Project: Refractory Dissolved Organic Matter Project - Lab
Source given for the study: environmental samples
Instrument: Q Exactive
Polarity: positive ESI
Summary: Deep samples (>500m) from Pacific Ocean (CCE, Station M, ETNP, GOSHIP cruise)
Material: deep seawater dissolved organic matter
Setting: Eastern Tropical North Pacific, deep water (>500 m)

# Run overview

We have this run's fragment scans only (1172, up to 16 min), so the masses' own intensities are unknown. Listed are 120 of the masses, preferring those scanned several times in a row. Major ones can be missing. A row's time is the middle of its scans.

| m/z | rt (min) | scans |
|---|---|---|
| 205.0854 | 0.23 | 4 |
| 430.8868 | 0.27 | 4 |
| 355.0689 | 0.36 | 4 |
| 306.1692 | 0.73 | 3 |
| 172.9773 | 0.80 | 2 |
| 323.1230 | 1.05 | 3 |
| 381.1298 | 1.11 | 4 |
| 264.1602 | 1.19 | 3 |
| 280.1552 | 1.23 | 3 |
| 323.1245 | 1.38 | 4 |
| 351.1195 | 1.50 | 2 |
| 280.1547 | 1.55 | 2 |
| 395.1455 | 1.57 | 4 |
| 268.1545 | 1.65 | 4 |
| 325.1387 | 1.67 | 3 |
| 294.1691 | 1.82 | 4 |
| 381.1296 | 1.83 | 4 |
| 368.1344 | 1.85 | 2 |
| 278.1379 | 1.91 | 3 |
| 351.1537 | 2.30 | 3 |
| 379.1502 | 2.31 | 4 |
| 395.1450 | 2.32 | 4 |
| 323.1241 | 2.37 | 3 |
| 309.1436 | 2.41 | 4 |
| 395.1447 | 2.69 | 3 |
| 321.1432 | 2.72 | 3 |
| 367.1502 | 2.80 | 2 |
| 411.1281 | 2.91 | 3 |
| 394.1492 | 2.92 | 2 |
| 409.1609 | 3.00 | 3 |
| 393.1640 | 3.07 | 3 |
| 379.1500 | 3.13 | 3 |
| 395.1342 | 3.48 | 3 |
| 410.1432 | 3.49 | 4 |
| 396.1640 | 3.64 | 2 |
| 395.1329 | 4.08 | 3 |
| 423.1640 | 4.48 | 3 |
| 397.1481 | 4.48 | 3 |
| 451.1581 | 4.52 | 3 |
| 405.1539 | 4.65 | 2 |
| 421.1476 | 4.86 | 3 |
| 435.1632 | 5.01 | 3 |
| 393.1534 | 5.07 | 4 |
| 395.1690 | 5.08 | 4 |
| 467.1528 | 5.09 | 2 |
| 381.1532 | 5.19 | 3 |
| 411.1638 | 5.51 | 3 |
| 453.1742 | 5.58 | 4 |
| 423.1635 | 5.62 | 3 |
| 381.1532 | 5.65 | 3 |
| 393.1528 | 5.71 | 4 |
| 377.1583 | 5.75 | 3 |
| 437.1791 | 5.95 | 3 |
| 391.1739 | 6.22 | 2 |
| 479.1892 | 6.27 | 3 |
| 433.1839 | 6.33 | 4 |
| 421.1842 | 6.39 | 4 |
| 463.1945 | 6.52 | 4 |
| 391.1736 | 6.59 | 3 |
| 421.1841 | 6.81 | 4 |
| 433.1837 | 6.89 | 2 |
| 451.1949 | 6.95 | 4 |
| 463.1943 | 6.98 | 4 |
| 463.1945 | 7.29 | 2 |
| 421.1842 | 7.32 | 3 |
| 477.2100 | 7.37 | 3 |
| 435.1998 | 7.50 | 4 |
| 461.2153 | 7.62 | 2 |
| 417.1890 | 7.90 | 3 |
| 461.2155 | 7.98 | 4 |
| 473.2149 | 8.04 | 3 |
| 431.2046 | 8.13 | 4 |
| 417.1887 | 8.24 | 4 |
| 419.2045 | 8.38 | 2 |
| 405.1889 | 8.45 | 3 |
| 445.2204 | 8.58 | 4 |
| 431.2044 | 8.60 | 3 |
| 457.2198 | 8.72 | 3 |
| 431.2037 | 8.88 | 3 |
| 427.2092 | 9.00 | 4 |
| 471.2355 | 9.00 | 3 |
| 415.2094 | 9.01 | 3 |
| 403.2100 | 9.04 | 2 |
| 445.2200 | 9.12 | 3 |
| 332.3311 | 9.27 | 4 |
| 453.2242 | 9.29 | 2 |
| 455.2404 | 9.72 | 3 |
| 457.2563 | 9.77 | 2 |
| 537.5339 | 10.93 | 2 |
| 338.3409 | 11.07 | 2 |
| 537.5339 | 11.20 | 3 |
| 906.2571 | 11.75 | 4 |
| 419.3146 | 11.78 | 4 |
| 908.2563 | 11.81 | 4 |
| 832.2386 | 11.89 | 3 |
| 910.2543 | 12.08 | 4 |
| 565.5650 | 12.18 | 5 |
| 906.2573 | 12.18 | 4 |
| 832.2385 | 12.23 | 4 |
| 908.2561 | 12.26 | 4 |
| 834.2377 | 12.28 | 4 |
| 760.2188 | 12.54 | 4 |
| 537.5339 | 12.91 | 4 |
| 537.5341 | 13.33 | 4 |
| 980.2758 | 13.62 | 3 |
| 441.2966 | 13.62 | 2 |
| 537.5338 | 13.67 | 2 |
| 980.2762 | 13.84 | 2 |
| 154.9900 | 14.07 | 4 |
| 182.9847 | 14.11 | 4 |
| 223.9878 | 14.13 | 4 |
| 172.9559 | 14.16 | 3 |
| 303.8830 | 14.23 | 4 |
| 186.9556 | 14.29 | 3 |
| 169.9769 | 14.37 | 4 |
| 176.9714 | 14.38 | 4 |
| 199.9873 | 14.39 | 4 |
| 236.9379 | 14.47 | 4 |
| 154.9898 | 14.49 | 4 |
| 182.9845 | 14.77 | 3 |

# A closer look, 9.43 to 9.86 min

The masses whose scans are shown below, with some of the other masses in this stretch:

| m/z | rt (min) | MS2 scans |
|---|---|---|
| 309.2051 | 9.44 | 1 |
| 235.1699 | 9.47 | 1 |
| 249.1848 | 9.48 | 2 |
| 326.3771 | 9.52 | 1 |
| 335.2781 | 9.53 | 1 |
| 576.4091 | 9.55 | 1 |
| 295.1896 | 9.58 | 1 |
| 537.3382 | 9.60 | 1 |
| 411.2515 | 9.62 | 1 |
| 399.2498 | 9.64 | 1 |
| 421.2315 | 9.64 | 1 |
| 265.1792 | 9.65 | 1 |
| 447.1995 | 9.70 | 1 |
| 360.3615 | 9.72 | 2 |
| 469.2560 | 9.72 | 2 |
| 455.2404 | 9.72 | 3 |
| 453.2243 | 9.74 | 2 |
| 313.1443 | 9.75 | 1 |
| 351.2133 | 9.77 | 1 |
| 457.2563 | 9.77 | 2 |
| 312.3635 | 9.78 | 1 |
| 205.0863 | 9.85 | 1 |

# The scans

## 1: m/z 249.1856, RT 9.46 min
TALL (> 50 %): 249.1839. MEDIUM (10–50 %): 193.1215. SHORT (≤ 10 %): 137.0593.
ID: Ion C16H25O2+, likely [M+H]+ of C16H24O2; structure open.
Chance of each structure for C16H24O2 [M+H]+: 3',5'-Bis(tert-butyl)-4'-hydroxyacetophenone, CC(=O)c1cc(C(C)(C)C)c(O)c(C(C)(C)C)c1 (33%); none of these (67%)
Peak formulas, by exact mass: 249.1839 = C16H25O2+ precursor; 193.1215 = C12H17O2+ loss of C4H8

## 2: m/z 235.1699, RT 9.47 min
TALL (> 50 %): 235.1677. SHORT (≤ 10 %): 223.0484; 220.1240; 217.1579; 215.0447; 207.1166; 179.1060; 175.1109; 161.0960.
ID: Ion C15H23O2+, likely [M+H]+ of C15H22O2; structure open.
Peak formulas, by exact mass: 235.1677 = C15H23O2+ precursor; 217.1579 = C15H21O+ loss of H2O; 179.1060 = C11H15O2+ loss of C4H8; 175.1109 = C12H15O+ loss of C3H8O; 161.0960 = C11H13O+ loss of C4H10O

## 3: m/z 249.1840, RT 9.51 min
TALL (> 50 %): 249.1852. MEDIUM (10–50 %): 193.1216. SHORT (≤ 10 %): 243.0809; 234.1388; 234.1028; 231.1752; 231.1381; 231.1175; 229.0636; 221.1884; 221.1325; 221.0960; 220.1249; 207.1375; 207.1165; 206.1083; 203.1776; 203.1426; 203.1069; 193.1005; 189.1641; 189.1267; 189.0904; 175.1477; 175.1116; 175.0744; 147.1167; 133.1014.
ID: Composition C16H25O2+; not identified further.

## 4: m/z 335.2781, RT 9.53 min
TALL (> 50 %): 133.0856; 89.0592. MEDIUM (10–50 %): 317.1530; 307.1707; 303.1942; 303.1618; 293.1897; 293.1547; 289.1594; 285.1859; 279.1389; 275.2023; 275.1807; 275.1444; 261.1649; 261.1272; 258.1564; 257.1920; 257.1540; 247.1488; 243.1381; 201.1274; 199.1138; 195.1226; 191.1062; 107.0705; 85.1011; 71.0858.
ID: Best ion formula, uncertain: C18H39O5+.

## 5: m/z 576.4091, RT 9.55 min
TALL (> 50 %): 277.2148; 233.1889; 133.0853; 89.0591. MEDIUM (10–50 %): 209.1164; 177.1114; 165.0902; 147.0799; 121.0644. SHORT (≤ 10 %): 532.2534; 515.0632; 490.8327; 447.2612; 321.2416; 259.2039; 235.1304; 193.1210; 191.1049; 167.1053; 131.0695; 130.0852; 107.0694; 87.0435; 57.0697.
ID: [M+NH4]+ of C30H54O9; best candidate, uncertain: Anapoe-X-114, CC(C)(C)CC(C)(C)c1ccc(OCCOCCOCCOCCOCCOCCOCCOCCO)cc1.
Chance of each structure for C30H54O9 [M+NH4]+: Anapoe-X-114, CC(C)(C)CC(C)(C)c1ccc(OCCOCCOCCOCCOCCOCCOCCOCCO)cc1 (52%); CCCCCCCCc1ccc(OCCOCCOCCOCCOCCOCCOCCOCCO)cc1 (11%); none of these (37%)
Peak formulas, by exact mass: 277.2148 = C18H29O2+; 259.2039 = C18H27O+; 233.1889 = C16H25O+; 209.1164 = C12H17O3+; 193.1210 = C12H17O2+; 191.1049 = C12H15O2+; 177.1114 = C8H17O4+; 167.1053 = C10H15O2+; 165.0902 = C10H13O2+; 147.0799 = C10H11O+; 133.0853 = C6H13O3+; 131.0695 = C6H11O3+; 121.0644 = C8H9O+; 107.0694 = C4H11O3+; 89.0591 = C4H9O2+; 87.0435 = C4H7O2+; 57.0697 = C4H9+

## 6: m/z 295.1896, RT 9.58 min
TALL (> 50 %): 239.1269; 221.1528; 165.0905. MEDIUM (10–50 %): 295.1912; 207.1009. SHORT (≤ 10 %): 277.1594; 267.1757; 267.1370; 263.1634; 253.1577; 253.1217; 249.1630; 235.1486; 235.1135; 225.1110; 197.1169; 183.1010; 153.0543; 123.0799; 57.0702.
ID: Ion C17H27O4+, likely [M+H]+ of C17H26O4; structure open.
Peak formulas, by exact mass: 295.1912 = C17H27O4+ precursor; 263.1634 = C16H23O3+ loss of CH4O; 239.1269 = C13H19O4+ loss of C4H8; 225.1110 = C12H17O4+ loss of C5H10; 221.1528 = C14H21O2+ loss of C3H6O2; 207.1009 = C12H15O3+ loss of C5H12O; 165.0905 = C10H13O2+

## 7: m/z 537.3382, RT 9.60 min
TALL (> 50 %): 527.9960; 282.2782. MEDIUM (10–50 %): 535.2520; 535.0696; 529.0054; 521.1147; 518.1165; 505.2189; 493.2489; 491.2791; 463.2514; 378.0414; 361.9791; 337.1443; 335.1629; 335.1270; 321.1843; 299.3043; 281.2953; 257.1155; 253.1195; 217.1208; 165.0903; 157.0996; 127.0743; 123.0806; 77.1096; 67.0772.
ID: Best ion formula, uncertain: C28H50NaO8+. This ion alone may not settle the call.

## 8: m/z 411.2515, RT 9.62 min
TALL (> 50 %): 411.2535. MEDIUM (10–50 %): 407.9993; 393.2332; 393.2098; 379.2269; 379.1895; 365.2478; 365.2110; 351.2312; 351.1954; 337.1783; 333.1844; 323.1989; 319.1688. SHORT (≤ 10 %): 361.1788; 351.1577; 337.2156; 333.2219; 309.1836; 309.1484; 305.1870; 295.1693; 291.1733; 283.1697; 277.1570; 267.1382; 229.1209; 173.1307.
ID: Best ion formula, uncertain: C26H35O4+.

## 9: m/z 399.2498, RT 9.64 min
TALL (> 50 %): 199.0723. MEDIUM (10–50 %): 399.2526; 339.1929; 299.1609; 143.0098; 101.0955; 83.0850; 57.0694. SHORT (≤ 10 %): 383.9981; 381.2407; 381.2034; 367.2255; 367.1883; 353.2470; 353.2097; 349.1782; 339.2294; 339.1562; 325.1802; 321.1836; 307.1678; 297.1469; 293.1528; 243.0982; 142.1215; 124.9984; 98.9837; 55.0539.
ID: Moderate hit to Tri(butoxyethyl)phosphate, CCCCOCCOP(=O)(OCCOCCCC)OCCOCCCC; C18H39O7P as [M+H]+. The formula is firmer than the structure.
Peak formulas, by exact mass: 399.2526 = C18H40O7P+ precursor; 299.1609 = C12H28O6P+; 243.0982 = C8H20O6P+; 199.0723 = C6H16O5P+; 143.0098 = C2H8O5P+; 124.9984 = C2H6O4P+; 101.0955 = C6H13O+; 98.9837 = H4O4P+; 83.0850 = C6H11+; 57.0694 = C4H9+

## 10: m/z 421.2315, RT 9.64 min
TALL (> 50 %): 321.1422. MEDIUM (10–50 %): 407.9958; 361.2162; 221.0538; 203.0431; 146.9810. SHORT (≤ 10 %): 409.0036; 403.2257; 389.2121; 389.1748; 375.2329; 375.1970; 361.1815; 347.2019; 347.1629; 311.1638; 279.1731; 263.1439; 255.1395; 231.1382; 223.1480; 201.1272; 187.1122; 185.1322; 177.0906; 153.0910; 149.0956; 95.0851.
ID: Appears at about the same time as scan 9, and together they fit one molecule, C18H39O7P, as [M+H]+ there and [M+Na]+ here. From this scan alone: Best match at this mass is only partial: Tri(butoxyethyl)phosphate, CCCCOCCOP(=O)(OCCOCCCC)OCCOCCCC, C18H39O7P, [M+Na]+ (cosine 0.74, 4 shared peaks). Formula candidates: C18H39NaO7P+, score 0.55. The first would be C18H39O7P as [M+Na]+. If C18H39NaO7P+: assigned product ions: 321.1422 C12H27NaO6P+, 221.0538 C6H15NaO5P+, 203.0431 C6H13NaO4P+, 185.1322 C14H17+, 149.0956 C10H13O+, 146.9810 C2H5NaO4P+.

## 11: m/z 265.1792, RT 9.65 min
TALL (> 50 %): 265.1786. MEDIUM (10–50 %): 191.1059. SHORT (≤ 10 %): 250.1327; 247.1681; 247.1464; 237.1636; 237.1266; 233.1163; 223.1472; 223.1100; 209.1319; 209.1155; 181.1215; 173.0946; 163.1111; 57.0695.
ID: Best ion formula, uncertain: C16H25O3+.
Peak formulas, by exact mass: 265.1786 = C16H25O3+ precursor; 209.1155 = C12H17O3+ loss of C4H8; 191.1059 = C12H15O2+ loss of C4H10O; 181.1215 = C11H17O2+ loss of C5H8O; 163.1111 = C11H15O+; 57.0695 = C4H9+

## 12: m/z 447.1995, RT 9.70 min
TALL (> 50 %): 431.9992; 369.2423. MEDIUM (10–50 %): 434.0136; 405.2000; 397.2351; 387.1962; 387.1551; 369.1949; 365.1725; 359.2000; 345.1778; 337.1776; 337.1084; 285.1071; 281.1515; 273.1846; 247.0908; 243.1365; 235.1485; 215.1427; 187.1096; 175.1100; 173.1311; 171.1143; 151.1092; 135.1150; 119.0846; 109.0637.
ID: Best ion formula, uncertain: C22H32NaO8+. A better scan would help confirm this.

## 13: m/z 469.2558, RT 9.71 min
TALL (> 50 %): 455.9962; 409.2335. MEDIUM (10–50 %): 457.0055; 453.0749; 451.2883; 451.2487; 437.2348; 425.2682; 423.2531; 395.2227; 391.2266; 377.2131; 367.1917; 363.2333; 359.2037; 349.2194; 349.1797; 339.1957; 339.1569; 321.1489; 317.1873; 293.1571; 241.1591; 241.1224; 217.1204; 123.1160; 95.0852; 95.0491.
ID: Mass differences fit C2H4O2 to 409.2335. Small ions: 123.1160 C9H15+, 95.0852 C7H11+, 95.0491 C6H7O+.

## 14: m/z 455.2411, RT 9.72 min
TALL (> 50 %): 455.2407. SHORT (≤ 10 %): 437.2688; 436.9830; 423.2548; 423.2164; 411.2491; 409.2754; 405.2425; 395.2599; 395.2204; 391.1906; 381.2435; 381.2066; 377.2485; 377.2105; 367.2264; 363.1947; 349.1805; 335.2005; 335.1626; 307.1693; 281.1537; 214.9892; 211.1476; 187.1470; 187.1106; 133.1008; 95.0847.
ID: Best ion formula, uncertain: C27H35O6+.

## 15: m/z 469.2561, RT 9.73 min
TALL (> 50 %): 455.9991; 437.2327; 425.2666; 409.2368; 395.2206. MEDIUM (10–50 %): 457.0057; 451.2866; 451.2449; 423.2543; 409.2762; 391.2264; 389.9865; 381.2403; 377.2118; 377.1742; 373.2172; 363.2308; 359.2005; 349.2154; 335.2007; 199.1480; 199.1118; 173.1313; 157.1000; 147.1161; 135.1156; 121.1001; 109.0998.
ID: Mass differences fit H2O to 451.2449, CO2 to 425.2666. Small ions: 173.1313 C13H17+, 157.1000 C12H13+, 147.1161 C11H15+, 135.1156 C10H15+, 121.1001 C9H13+.

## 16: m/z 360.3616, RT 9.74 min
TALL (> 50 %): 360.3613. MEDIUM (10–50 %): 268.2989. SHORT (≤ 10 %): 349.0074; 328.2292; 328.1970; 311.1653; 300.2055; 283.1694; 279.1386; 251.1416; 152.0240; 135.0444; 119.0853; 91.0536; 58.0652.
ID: Composition C25H46N+; not identified further. Likely class: Benzene and substituted derivatives.
Peak formulas, by exact mass: 360.3613 = C25H46N+ precursor; 268.2989 = C18H38N+ loss of C7H8; 119.0853 = C9H11+; 91.0536 = C7H7+; 58.0652 = C3H8N+

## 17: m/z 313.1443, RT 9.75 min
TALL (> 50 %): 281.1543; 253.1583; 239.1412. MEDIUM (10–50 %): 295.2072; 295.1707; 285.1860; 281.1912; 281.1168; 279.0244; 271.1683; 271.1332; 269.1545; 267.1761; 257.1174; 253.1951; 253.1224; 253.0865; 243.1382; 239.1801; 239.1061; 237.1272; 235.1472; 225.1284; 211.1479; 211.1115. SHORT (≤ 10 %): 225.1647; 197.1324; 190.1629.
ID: Composition C19H21O4+; not identified further.

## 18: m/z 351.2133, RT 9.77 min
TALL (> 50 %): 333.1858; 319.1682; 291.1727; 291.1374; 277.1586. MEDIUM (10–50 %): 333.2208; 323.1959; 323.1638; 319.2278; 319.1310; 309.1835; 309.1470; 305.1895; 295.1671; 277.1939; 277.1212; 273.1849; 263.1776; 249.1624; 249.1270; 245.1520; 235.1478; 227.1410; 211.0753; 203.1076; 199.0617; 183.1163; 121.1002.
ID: Small ions: 121.1002 C9H13+.

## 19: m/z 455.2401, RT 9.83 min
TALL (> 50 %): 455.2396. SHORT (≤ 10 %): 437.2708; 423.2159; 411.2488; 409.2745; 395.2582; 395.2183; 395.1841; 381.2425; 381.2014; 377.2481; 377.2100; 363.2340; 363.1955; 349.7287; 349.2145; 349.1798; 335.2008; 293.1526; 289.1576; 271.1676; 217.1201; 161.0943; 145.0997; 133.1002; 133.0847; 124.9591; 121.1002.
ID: Best ion formula, uncertain: C27H35O6+. A better scan would help confirm this.

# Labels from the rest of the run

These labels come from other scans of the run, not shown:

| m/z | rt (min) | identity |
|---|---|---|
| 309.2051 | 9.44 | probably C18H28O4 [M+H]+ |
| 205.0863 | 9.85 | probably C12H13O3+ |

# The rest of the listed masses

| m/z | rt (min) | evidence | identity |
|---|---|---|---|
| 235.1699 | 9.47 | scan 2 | probably C15H22O2 [M+H]+ |
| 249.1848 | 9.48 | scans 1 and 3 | probably C16H24O2 [M+H]+ |
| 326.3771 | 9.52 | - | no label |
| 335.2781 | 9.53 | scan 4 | tentatively C18H39O5+ |
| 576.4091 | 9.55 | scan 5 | tentatively Anapoe-X-114, C30H54O9 [M+NH4]+, usually a lab contaminant |
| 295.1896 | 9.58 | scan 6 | probably C17H26O4 [M+H]+ |
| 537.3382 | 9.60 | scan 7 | tentatively C28H50NaO8+ |
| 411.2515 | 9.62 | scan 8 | tentatively C26H35O4+ |
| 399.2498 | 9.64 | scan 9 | tentatively Tri(butoxyethyl)phosphate or an isomer, C18H39O7P [M+H]+, usually a lab contaminant |
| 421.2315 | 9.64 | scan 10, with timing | probably [M+Na]+ of the molecule that gives 399.2498 (tentatively Tri(butoxyethyl)phosphate or an isomer), usually a lab contaminant |
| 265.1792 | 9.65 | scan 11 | tentatively C16H25O3+ |
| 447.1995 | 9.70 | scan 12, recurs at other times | tentatively C22H32NaO8+ (perhaps background, or a peak's tail) |
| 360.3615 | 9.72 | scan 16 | C25H46N+ |
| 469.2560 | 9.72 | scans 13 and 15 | no label |
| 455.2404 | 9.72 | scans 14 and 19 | tentatively C27H35O6+ |
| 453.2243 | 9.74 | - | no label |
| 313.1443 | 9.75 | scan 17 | probably C19H21O4+ |
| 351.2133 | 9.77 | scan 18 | no label |
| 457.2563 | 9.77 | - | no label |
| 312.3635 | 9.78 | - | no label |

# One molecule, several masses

- At 9.64 min, 2 masses probably come from one molecule, tentatively Tri(butoxyethyl)phosphate or an isomer (C18H39O7P), usually a lab contaminant: 399.2498 [M+H]+ and 421.2315 [M+Na]+.